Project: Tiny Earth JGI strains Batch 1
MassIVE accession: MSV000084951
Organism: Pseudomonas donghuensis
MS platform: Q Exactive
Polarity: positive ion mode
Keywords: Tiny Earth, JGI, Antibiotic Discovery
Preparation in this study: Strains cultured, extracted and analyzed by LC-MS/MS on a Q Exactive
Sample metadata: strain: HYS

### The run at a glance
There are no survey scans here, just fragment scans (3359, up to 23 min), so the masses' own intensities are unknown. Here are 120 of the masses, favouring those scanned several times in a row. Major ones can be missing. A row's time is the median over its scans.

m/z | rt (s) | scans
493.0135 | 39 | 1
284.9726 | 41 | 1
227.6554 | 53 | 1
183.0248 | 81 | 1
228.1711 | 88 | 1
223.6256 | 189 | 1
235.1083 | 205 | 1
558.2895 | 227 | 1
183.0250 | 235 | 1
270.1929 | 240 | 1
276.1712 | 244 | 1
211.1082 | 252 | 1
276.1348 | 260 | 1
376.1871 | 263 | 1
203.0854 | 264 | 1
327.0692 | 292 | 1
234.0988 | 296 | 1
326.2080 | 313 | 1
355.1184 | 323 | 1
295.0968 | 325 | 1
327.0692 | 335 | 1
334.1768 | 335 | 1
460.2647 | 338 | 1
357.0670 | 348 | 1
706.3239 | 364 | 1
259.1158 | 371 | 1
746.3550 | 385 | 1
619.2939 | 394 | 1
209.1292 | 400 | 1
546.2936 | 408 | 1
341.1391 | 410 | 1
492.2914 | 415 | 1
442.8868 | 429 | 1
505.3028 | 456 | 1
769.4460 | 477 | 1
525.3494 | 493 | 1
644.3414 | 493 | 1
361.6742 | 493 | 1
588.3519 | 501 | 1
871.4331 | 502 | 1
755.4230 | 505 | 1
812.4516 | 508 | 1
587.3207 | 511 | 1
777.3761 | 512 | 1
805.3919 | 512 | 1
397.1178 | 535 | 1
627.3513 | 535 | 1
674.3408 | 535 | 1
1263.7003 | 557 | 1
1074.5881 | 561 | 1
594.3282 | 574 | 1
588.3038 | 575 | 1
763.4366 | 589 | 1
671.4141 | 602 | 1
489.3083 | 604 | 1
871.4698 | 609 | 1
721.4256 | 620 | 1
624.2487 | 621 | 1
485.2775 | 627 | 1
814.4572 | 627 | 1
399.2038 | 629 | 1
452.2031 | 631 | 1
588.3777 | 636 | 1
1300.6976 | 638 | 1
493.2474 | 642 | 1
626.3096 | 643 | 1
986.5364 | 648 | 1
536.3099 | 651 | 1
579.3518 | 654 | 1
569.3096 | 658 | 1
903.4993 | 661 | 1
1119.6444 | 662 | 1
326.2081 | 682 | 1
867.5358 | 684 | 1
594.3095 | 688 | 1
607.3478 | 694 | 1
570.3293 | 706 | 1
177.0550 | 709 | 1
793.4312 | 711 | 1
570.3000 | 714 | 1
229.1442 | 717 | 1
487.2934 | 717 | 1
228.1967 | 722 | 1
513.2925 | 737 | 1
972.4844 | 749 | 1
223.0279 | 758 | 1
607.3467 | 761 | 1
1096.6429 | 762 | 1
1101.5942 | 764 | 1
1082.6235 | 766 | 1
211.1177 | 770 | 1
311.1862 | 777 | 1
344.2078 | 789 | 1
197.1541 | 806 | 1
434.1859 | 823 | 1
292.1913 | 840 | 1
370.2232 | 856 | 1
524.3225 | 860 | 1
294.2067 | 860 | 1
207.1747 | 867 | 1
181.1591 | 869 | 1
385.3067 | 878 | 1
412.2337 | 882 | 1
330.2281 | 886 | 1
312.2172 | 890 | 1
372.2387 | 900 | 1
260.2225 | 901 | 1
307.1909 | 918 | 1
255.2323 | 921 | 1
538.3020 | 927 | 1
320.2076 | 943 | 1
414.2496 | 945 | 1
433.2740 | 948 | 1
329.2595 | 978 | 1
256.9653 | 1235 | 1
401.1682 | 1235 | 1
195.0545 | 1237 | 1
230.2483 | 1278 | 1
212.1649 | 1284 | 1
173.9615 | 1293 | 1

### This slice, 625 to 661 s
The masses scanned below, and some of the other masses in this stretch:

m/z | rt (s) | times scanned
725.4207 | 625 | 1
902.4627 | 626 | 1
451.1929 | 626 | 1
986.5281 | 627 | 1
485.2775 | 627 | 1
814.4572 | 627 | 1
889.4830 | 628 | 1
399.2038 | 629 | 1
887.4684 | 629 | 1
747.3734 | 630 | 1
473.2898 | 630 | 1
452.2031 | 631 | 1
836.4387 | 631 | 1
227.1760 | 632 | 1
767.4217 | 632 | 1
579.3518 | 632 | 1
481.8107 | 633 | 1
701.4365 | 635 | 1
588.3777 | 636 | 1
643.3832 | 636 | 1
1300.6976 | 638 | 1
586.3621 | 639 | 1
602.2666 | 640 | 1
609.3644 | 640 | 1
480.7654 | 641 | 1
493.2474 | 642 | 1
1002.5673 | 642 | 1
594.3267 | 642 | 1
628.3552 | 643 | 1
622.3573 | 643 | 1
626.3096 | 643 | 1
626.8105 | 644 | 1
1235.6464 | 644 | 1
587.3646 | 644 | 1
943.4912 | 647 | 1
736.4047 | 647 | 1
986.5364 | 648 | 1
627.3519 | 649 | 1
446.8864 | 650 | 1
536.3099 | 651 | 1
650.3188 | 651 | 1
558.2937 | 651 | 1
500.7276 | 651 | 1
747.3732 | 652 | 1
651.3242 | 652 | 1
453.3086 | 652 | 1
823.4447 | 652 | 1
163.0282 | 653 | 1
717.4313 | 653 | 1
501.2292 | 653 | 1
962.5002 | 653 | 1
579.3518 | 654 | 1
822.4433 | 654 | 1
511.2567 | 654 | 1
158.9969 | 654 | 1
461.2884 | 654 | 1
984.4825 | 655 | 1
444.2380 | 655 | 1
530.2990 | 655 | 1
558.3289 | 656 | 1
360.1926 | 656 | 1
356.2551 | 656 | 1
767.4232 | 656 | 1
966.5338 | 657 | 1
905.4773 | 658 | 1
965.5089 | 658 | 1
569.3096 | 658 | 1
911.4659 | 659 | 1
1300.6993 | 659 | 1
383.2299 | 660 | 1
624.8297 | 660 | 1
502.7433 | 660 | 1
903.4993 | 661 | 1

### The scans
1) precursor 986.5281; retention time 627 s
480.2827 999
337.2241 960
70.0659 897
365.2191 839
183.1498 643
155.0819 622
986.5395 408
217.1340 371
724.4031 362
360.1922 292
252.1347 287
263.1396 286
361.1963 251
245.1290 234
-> Low-mass fragments fit 155.0819 C7H11N2O2+.

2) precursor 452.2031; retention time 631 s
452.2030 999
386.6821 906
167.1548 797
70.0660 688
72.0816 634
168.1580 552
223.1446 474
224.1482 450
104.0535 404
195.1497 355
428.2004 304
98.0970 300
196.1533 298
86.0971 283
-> Low-mass fragments fit 167.1548 C10H19N2+, 98.0970 C6H12N+, 86.0971 C5H12N+. Often a marker: 86.0971 (leucine or isoleucine immonium); isomers are possible.

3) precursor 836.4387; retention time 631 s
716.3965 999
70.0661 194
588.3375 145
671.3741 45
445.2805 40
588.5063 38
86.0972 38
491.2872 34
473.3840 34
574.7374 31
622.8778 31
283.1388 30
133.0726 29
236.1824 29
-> Best ion formula, uncertain: C37H63N7NaO13+. Another ion of the same compound would help confirm this. Estimated probability 0.76.
Peak formulas, by exact mass:
  70.0661 C4H8N+
  671.3741 C31H56N2NaO12+ (C6H7N5O lost)

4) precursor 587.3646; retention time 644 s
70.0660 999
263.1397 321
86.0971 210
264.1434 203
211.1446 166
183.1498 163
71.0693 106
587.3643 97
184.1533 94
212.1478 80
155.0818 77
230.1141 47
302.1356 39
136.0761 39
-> C31H48N5O6+; most likely C31H47N5O6 as [M+H]+. No structure assigned. What was isolated is the M+1 isotope of that ion. Estimated probability 0.85.

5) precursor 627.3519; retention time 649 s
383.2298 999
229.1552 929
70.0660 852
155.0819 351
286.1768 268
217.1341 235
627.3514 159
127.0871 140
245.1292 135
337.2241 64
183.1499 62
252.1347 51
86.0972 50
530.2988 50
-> Tentatively Isoleucine, L-prolyl-phenylalanyl-prolylglycyl-prolyl-, CCC(C)C(NC(=O)C1CCCN1C(=O)CNC(=O)C1CCCN1C(=O)C(Cc1ccccc1)NC(=O)C1CCCN1)C(=O)O or a related isomer (C32H46N6O7, [M+H]+). Estimated probability 0.53. Class: Polypeptides.
Candidates for C32H46N6O7 [M+H]+, with the chance of each:
  Isoleucine, L-prolyl-phenylalanyl-prolylglycyl-prolyl-, CCC(C)C(NC(=O)C1CCCN1C(=O)CNC(=O)C1CCCN1C(=O)C(Cc1ccccc1)NC(=O)C1CCCN1)C(=O)O, p=0.41
  CC(C)CC(NC(=O)C1CCCN1C(=O)CNC(=O)C1CCCN1C(=O)C(Cc1ccccc1)NC(=O)C1CCCN1)C(=O)O (in silico), p=0.03
  something else, p=0.56
Peak formulas, by exact mass:
  70.0660 C4H8N+
  86.0972 C5H12N+
  127.0871 C6H11N2O+
  155.0819 C7H11N2O2+
  183.1499 C10H19N2O+
  217.1341 C13H17N2O+
  229.1552 C11H21N2O3+
  245.1292 C14H17N2O2+
  252.1347 C12H18N3O3+
  286.1768 C13H24N3O4+
  383.2298 C18H31N4O5+
  530.2988 C27H40N5O6+ (C5H7NO lost)
  627.3514 precursor

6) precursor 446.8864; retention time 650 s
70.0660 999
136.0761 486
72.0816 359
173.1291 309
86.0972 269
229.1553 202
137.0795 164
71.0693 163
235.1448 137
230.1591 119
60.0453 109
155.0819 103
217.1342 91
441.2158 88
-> Low-mass fragments fit 173.1291 C8H17N2O2+, 155.0819 C7H11N2O2+, 136.0761 C8H10NO+, 86.0972 C5H12N+. Often a marker: 136.0761 (tyrosine immonium), 86.0972 (leucine or isoleucine immonium); isomers are possible.

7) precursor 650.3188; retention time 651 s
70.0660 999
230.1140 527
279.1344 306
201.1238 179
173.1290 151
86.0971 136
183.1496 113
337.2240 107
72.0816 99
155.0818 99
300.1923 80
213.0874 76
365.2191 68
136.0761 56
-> Low-mass fragments fit 173.1290 C8H17N2O2+, 155.0818 C7H11N2O2+, 136.0761 C8H10NO+, 86.0971 C5H12N+.

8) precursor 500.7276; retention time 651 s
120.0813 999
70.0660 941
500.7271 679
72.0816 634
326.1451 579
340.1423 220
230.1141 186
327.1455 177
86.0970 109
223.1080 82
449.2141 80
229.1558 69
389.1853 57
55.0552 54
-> Low-mass fragments fit 120.0813 C8H10N+, 86.0970 C5H12N+. Often a marker: 120.0813 (phenylalanine immonium); isomers are possible.

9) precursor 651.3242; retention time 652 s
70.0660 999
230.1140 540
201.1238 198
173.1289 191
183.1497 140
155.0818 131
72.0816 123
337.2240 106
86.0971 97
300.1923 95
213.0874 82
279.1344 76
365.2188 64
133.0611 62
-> Low-mass fragments fit 173.1289 C8H17N2O2+, 155.0818 C7H11N2O2+, 86.0971 C5H12N+.

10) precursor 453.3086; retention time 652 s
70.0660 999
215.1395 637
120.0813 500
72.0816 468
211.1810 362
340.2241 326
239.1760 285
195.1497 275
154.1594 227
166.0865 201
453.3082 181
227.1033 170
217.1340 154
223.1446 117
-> C23H41N4O5+; most likely C23H40N4O5 as [M+H]+. No structure assigned. This scan alone may not settle the call. Estimated probability 0.88.
Peak formulas, by exact mass:
  70.0660 C4H8N+
  72.0816 C4H10N+
  120.0813 C8H10N+
  154.1594 C10H20N+
  166.0865 C9H12NO2+
  195.1497 C11H19N2O+
  211.1810 C12H23N2O+
  215.1395 C10H19N2O3+
  217.1340 C13H17N2O+
  223.1446 C12H19N2O2+
  227.1033 C10H15N2O4+
  239.1760 C13H23N2O2+
  340.2241 C17H30N3O4+ (C6H11NO lost)
  453.3082 precursor

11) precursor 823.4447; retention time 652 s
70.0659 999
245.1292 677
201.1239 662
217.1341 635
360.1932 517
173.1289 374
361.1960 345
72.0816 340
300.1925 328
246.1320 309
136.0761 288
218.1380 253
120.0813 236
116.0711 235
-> C42H60N7O10+; most likely C42H59N7O10 as [M+H]+. No structure assigned. Estimated probability 0.85. Class: Carboxylic acids and derivatives. What was isolated is the M+1 isotope of that ion.

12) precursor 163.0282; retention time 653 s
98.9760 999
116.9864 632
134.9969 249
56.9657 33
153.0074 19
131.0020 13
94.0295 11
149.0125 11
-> Likely inorganic or metal-containing ion. Estimated probability 0.80.

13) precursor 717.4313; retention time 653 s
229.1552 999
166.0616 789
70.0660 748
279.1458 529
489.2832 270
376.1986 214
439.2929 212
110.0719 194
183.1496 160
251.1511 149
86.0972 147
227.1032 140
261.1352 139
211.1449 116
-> C35H57N8O8+; most likely C35H56N8O8 as [M+H]+. No structure assigned. Estimated probability 0.85.
Peak formulas, by exact mass:
  70.0660 C4H8N+
  86.0972 C5H12N+
  110.0719 C5H8N3+
  166.0616 C7H8N3O2+
  183.1496 C10H19N2O+
  211.1449 C11H19N2O2+
  227.1032 C10H15N2O4+
  229.1552 C11H21N2O3+
  251.1511 C12H19N4O2+
  261.1352 C13H17N4O2+
  279.1458 C13H19N4O3+
  439.2929 C22H39N4O5+
  489.2832 C24H37N6O5+

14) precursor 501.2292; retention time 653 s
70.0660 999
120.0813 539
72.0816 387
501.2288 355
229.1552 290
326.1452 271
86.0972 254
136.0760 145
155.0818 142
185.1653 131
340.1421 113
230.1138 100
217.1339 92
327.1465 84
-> Low-mass fragments fit 155.0818 C7H11N2O2+, 136.0760 C8H10NO+, 120.0813 C8H10N+, 86.0972 C5H12N+. Often a marker: 120.0813 (phenylalanine immonium), 86.0972 (leucine or isoleucine immonium); isomers are possible.

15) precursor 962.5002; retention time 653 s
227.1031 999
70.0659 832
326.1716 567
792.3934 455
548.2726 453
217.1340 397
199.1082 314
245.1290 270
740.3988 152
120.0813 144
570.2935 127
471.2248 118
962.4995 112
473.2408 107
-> C48H68N9O12+; most likely C48H67N9O12 as [M+H]+. No structure assigned. Estimated probability 0.87.
Candidates for C48H67N9O12 [M+H]+, with the chance of each:
  CC(NC(=O)C(N)C(C)C)C(=O)N1CCCC1C(=O)NC(Cc1ccccc1)C(=O)N1CCCC1C(=O)NC(CCC(=O)O)C(=O)NC(C(=O)NC(Cc1ccccc1)C(=O)NCC(=O)O)C(C)C (in silico), p=0.10
  something else, p=0.90
Peak formulas, by exact mass:
  70.0659 C4H8N+
  120.0813 C8H10N+
  199.1082 C9H15N2O3+
  217.1340 C13H17N2O+
  227.1031 C10H15N2O4+
  245.1290 C14H17N2O2+
  326.1716 C15H24N3O5+
  740.3988 C37H54N7O9+
  962.4995 precursor

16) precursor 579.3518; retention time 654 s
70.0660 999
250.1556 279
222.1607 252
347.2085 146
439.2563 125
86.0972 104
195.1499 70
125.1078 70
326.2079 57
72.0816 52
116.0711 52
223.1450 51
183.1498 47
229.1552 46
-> C28H47N6O7+; most likely C28H46N6O7 as [M+H]+. No structure assigned. Estimated probability 0.91. Class: Polypeptides. This scan alone may not settle the call.
Peak formulas, by exact mass:
  70.0660 C4H8N+
  72.0816 C4H10N+
  86.0972 C5H12N+
  116.0711 C5H10NO2+
  125.1078 C7H13N2+
  183.1498 C10H19N2O+
  195.1499 C11H19N2O+
  222.1607 C12H20N3O+
  223.1450 C12H19N2O2+
  229.1552 C11H21N2O3+
  250.1556 C13H20N3O2+
  326.2079 C16H28N3O4+
  439.2563 C21H35N4O6+ (C7H12N2O lost)

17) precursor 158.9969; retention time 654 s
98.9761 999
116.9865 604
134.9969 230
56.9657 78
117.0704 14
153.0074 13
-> Likely inorganic or metal-containing ion. Estimated probability 0.80.

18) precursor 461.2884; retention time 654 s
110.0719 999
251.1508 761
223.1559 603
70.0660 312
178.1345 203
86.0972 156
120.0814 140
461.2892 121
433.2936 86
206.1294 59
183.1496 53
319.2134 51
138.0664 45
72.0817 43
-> Tentative formulas, best first: C23H37N6O4+, score 0.10. Low-mass fragments fit 120.0814 C8H10N+, 110.0719 C5H8N3+, 86.0972 C5H12N+. Often a marker: 110.0719 (histidine immonium), 86.0972 (leucine or isoleucine immonium); isomers are possible.

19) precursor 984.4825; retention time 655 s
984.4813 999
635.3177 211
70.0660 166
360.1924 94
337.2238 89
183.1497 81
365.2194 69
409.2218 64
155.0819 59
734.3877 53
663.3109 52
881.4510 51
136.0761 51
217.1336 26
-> Appears at about the same time as scan 15, and together they fit one molecule, C48H67N9O12, as [M+H]+ there and [M+Na]+ here. So this ion is probably C48H67N9NaO12+.
Peak formulas, by exact mass:
  70.0660 C4H8N+
  136.0761 C8H10NO+
  155.0819 C7H11N2O2+
  183.1497 C10H19N2O+
  217.1336 C13H17N2O+
  881.4510 C42H64N7NaO12+•
  984.4813 precursor

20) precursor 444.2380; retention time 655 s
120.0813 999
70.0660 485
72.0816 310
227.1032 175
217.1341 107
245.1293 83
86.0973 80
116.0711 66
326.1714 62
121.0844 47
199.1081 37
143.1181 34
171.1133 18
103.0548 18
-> Low-mass fragments fit 120.0813 C8H10N+, 116.0711 C5H10NO2+. Often a marker: 120.0813 (phenylalanine immonium); isomers are possible.

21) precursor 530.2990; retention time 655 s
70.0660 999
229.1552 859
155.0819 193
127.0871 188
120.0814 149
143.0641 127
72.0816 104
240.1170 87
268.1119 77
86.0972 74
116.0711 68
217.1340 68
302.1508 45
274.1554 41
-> Tentatively CCC(C)C(NC(=O)C1CCCN1C(=O)CNC(=O)C1CCCN1C(=O)C(N)Cc1ccccc1)C(=O)O or a related isomer (C27H39N5O6, [M+H]+). Estimated probability 0.53. Class: Polypeptides.
Candidates for C27H39N5O6 [M+H]+, with the chance of each:
  CCC(C)C(NC(=O)C1CCCN1C(=O)CNC(=O)C1CCCN1C(=O)C(N)Cc1ccccc1)C(=O)O, p=0.23
  CC(C)CC(NC(=O)C1CCCN1C(=O)CNC(=O)C1CCCN1C(=O)C(N)Cc1ccccc1)C(=O)O (in silico), p=0.04
  something else, p=0.73
Peak formulas, by exact mass:
  70.0660 C4H8N+
  72.0816 C4H10N+
  86.0972 C5H12N+
  116.0711 C5H10NO2+
  120.0814 C8H10N+
  127.0871 C6H11N2O+
  155.0819 C7H11N2O2+
  217.1340 C13H17N2O+
  229.1552 C11H21N2O3+
  274.1554 C15H20N3O2+
  302.1508 C16H20N3O3+

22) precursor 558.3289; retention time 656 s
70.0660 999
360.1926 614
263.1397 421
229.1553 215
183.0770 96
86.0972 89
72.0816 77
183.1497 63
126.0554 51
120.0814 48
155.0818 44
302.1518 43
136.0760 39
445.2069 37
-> Tentatively CC(C)C(N)C(=O)NC(C(=O)N1CCCC1C(=O)N1CCCC1C(=O)NC(Cc1ccccc1)C(=O)O)C(C)C or a related isomer (C29H43N5O6, [M+H]+). Estimated probability 0.52. Class: Polypeptides.
Candidates for C29H43N5O6 [M+H]+, with the chance of each:
  CC(C)C(N)C(=O)NC(C(=O)N1CCCC1C(=O)N1CCCC1C(=O)NC(Cc1ccccc1)C(=O)O)C(C)C, p=0.44
  something else, p=0.56
Peak formulas, by exact mass:
  70.0660 C4H8N+
  72.0816 C4H10N+
  86.0972 C5H12N+
  120.0814 C8H10N+
  126.0554 C6H8NO2+
  155.0818 C7H11N2O2+
  183.0770 C8H11N2O3+
  183.1497 C10H19N2O+
  229.1553 C11H21N2O3+
  263.1397 C14H19N2O3+
  302.1518 C16H20N3O3+
  360.1926 C19H26N3O4+ (C10H18N2O2 lost)

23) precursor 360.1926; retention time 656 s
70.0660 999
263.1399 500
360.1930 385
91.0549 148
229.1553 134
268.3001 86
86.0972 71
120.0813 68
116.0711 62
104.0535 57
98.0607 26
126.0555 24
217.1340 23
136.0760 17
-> Tentatively Pro-Pro-Phe, O=C(O)C(Cc1ccccc1)NC(=O)C1CCCN1C(=O)C1CCCN1 or a related isomer (C19H25N3O4, [M+H]+). Estimated probability 0.52.
Candidates for C19H25N3O4 [M+H]+, with the chance of each:
  Pro-Pro-Phe, O=C(O)C(Cc1ccccc1)NC(=O)C1CCCN1C(=O)C1CCCN1, p=0.41
  something else, p=0.59
Peak formulas, by exact mass:
  70.0660 C4H8N+
  86.0972 C5H12N+
  91.0549 C7H7+
  116.0711 C5H10NO2+
  120.0813 C8H10N+
  229.1553 C11H21N2O3+ (C8H5NO lost)
  263.1399 C14H19N2O3+ (C5H7NO lost)
  360.1930 precursor

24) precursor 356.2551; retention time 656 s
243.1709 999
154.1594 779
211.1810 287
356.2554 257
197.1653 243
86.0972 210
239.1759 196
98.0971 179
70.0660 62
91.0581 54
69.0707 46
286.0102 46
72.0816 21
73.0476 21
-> C18H34N3O4+; most likely C18H33N3O4 as [M+H]+. No structure assigned. Estimated probability 0.80.
Peak formulas, by exact mass:
  69.0707 C5H9+
  70.0660 C4H8N+
  86.0972 C5H12N+
  98.0971 C6H12N+
  154.1594 C10H20N+
  197.1653 C11H21N2O+ (C7H13NO3 lost)
  211.1810 C12H23N2O+ (C6H11NO3 lost)
  239.1759 C13H23N2O2+ (C5H11NO2 lost)
  243.1709 C12H23N2O3+ (C6H11NO lost)
  356.2554 precursor

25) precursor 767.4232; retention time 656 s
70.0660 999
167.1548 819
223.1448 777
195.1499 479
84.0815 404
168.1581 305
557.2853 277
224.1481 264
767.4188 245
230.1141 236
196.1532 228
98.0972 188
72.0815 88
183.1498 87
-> Low-mass fragments fit 167.1548 C10H19N2+, 98.0972 C6H12N+, 84.0815 C5H10N+. Often a marker: 84.0815 (lysine or pipecolate immonium); isomers are possible.

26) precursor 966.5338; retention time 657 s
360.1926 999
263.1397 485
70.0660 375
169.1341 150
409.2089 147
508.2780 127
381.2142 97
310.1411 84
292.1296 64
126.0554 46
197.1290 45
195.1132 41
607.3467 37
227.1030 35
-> C48H72N9O12+; most likely C48H71N9O12 as [M+H]+. No structure assigned. Estimated probability 0.75.
Peak formulas, by exact mass:
  70.0660 C4H8N+
  126.0554 C6H8NO2+
  169.1341 C9H17N2O+
  195.1132 C10H15N2O2+
  197.1290 C10H17N2O2+
  263.1397 C14H19N2O3+
  292.1296 C14H18N3O4+
  310.1411 C14H20N3O5+
  360.1926 C19H26N3O4+

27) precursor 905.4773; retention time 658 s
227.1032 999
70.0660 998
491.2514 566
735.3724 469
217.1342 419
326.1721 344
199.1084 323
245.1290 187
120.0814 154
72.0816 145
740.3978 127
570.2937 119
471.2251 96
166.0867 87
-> Tentatively CC(NC(=O)C(N)C(C)C)C(=O)N1CCCC1C(=O)NC(Cc1ccccc1)C(=O)N1CCCC1C(=O)NC(CCC(=O)O)C(=O)NC(C(=O)NC(Cc1ccccc1)C(=O)O)C(C)C or a related isomer (C46H64N8O11, [M+H]+). Estimated probability 0.52. Class: Carboxylic acids and derivatives.
Candidates for C46H64N8O11 [M+H]+, with the chance of each:
  CC(NC(=O)C(N)C(C)C)C(=O)N1CCCC1C(=O)NC(Cc1ccccc1)C(=O)N1CCCC1C(=O)NC(CCC(=O)O)C(=O)NC(C(=O)NC(Cc1ccccc1)C(=O)O)C(C)C, p=0.33
  CC(NC(=O)C(NC(=O)C(N)Cc1ccccc1)C(C)C)C(=O)N1CCCC1C(=O)NC(Cc1ccccc1)C(=O)N1CCCC1C(=O)NC(CCC(=O)O)C(=O)NC(C(=O)O)C(C)C, p=0.04
  something else, p=0.63
Peak formulas, by exact mass:
  70.0660 C4H8N+
  72.0816 C4H10N+
  120.0814 C8H10N+
  166.0867 C9H12NO2+
  199.1084 C9H15N2O3+
  217.1342 C13H17N2O+
  227.1032 C10H15N2O4+
  245.1290 C14H17N2O2+
  326.1721 C15H24N3O5+
  735.3724 C38H51N6O9+ (C8H14N2O2 lost)

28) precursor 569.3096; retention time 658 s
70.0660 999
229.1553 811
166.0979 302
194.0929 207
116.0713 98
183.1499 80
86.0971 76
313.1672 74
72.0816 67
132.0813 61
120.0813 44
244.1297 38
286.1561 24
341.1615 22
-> Best ion formula, uncertain: C29H41N6O6+. Estimated probability 0.80.
Peak formulas, by exact mass:
  70.0660 C4H8N+
  72.0816 C4H10N+
  86.0971 C5H12N+
  116.0713 C5H10NO2+
  120.0813 C8H10N+
  132.0813 C9H10N+
  166.0979 C8H12N3O+
  183.1499 C10H19N2O+
  194.0929 C9H12N3O2+
  229.1553 C11H21N2O3+
  313.1672 C17H21N4O2+

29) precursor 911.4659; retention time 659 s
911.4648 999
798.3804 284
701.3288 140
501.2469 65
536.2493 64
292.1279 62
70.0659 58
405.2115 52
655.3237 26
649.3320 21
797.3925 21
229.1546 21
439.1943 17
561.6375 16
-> Tentatively CCC(C)C(NC(=O)C1CCCN1C(=O)CNC(=O)C1CCCN1C(=O)C(Cc1ccccc1)NC(=O)C1CCCN1C(=O)C(Cc1ccc(O)cc1)NC(=O)C(N)C(C)C)C(=O)O or a related isomer (C46H64N8O10, [M+Na]+). Estimated probability 0.50. Class: Carboxylic acids and derivatives.
Candidates for C46H64N8O10 [M+Na]+, with the chance of each:
  CCC(C)C(NC(=O)C1CCCN1C(=O)CNC(=O)C1CCCN1C(=O)C(Cc1ccccc1)NC(=O)C1CCCN1C(=O)C(Cc1ccc(O)cc1)NC(=O)C(N)C(C)C)C(=O)O, p=0.33
  something else, p=0.67
Peak formulas, by exact mass:
  70.0659 C4H8N+
  229.1546 C11H21N2O3+
  292.1279 C12H19N3NaO4+
  798.3804 C40H53N7NaO9+ (C6H11NO lost)
  911.4648 precursor

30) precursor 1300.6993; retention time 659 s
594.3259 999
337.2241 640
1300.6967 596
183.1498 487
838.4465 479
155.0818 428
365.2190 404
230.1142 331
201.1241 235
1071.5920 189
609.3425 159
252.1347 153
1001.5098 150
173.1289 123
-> Best ion formula, uncertain: C64H94N13O16+. Estimated probability 0.52.
Peak formulas, by exact mass:
  155.0818 C7H11N2O2+
  173.1289 C8H17N2O2+
  183.1498 C10H19N2O+
  201.1241 C9H17N2O3+
  230.1142 C9H16N3O4+
  252.1347 C12H18N3O3+
  1300.6967 precursor

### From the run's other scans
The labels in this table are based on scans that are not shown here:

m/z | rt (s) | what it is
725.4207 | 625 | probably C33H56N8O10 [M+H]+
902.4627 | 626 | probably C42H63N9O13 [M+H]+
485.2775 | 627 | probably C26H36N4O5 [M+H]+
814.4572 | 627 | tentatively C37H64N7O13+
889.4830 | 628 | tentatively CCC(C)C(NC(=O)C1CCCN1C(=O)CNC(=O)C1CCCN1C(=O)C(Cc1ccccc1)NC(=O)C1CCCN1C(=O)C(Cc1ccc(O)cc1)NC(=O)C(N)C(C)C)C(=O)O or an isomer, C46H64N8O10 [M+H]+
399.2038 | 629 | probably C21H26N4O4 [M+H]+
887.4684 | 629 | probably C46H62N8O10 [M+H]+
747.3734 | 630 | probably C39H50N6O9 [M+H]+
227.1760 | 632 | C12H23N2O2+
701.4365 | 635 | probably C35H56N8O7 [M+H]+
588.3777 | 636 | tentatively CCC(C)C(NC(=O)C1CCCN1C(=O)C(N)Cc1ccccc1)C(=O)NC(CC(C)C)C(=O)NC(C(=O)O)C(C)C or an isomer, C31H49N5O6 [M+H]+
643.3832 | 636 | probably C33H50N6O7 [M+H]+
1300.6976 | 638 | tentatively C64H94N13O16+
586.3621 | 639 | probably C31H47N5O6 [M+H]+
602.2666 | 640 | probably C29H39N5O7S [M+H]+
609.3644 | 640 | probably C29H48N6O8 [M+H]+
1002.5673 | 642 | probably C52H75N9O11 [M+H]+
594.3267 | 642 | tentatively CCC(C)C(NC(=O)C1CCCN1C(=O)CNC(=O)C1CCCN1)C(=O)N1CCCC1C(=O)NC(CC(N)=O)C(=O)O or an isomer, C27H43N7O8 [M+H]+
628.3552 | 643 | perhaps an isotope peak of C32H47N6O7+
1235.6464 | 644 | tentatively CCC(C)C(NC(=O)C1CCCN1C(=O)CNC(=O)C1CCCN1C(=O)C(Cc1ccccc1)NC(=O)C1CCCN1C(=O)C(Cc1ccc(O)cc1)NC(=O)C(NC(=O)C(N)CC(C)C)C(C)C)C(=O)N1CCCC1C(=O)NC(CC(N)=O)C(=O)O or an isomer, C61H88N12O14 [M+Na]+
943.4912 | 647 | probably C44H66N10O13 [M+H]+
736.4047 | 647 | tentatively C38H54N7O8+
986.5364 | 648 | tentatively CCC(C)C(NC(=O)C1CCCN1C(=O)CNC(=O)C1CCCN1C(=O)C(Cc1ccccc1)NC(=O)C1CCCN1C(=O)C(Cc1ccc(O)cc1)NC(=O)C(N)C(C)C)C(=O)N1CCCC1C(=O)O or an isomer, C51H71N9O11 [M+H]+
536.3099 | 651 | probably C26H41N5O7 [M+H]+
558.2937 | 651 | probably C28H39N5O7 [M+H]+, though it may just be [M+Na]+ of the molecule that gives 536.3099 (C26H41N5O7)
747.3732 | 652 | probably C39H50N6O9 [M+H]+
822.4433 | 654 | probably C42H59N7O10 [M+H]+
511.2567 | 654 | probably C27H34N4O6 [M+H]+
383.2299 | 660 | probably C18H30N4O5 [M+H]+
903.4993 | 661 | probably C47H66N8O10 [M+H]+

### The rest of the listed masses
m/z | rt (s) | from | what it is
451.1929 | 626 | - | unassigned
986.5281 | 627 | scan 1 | unassigned
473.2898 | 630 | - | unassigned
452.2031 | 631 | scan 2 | unassigned
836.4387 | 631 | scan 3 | tentatively C37H63N7NaO13+
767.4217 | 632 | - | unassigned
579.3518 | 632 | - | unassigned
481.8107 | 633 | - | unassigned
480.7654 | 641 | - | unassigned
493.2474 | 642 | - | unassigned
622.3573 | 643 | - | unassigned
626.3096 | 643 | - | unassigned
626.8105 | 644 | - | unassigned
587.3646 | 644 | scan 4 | perhaps an isotope peak of C31H48N5O6+
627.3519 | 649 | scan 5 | tentatively Isoleucine, L-prolyl-phenylalanyl-prolylglycyl-prolyl- or an isomer, C32H46N6O7 [M+H]+
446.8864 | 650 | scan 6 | unassigned
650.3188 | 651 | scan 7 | unassigned
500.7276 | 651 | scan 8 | unassigned
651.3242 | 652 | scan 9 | unassigned
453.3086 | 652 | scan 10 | probably C23H40N4O5 [M+H]+
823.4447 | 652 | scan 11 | perhaps an isotope peak of C42H60N7O10+
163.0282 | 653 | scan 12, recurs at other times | probably an inorganic or metal-containing ion (perhaps background, or a peak's tail)
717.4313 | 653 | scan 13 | probably C35H56N8O8 [M+H]+
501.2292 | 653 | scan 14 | unassigned
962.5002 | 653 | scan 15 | probably C48H67N9O12 [M+H]+
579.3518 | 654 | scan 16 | probably C28H46N6O7 [M+H]+
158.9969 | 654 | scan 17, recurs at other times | probably an inorganic or metal-containing ion (perhaps background, or a peak's tail)
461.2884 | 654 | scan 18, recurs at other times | unassigned (perhaps background, or a peak's tail)
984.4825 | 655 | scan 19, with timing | probably [M+Na]+ of the molecule that gives 962.5002 (C48H67N9O12)
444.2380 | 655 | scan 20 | unassigned
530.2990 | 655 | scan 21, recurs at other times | tentatively CCC(C)C(NC(=O)C1CCCN1C(=O)CNC(=O)C1CCCN1C(=O)C(N)Cc1ccccc1)C(=O)O or an isomer, C27H39N5O6 [M+H]+ (perhaps background, or a peak's tail)
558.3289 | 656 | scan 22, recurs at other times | tentatively CC(C)C(N)C(=O)NC(C(=O)N1CCCC1C(=O)N1CCCC1C(=O)NC(Cc1ccccc1)C(=O)O)C(C)C or an isomer, C29H43N5O6 [M+H]+ (perhaps background, or a peak's tail)
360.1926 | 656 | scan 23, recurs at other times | tentatively Pro-Pro-Phe or an isomer, C19H25N3O4 [M+H]+ (perhaps background, or a peak's tail)
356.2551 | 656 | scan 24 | probably C18H33N3O4 [M+H]+
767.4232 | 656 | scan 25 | unassigned
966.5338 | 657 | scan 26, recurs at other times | probably C48H71N9O12 [M+H]+ (perhaps background, or a peak's tail)
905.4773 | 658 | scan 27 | tentatively CC(NC(=O)C(N)C(C)C)C(=O)N1CCCC1C(=O)NC(Cc1ccccc1)C(=O)N1CCCC1C(=O)NC(CCC(=O)O)C(=O)NC(C(=O)NC(Cc1ccccc1)C(=O)O)C(C)C or an isomer, C46H64N8O11 [M+H]+
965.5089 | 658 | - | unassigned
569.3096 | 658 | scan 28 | tentatively C29H41N6O6+
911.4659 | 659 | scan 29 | tentatively CCC(C)C(NC(=O)C1CCCN1C(=O)CNC(=O)C1CCCN1C(=O)C(Cc1ccccc1)NC(=O)C1CCCN1C(=O)C(Cc1ccc(O)cc1)NC(=O)C(N)C(C)C)C(=O)O or an isomer, C46H64N8O10 [M+Na]+
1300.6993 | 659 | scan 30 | tentatively C64H94N13O16+
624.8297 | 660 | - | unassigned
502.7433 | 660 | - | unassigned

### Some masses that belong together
- At 653 s, 2 masses probably come from one molecule, C48H67N9O12: 962.5002 [M+H]+ and 984.4825 [M+Na]+.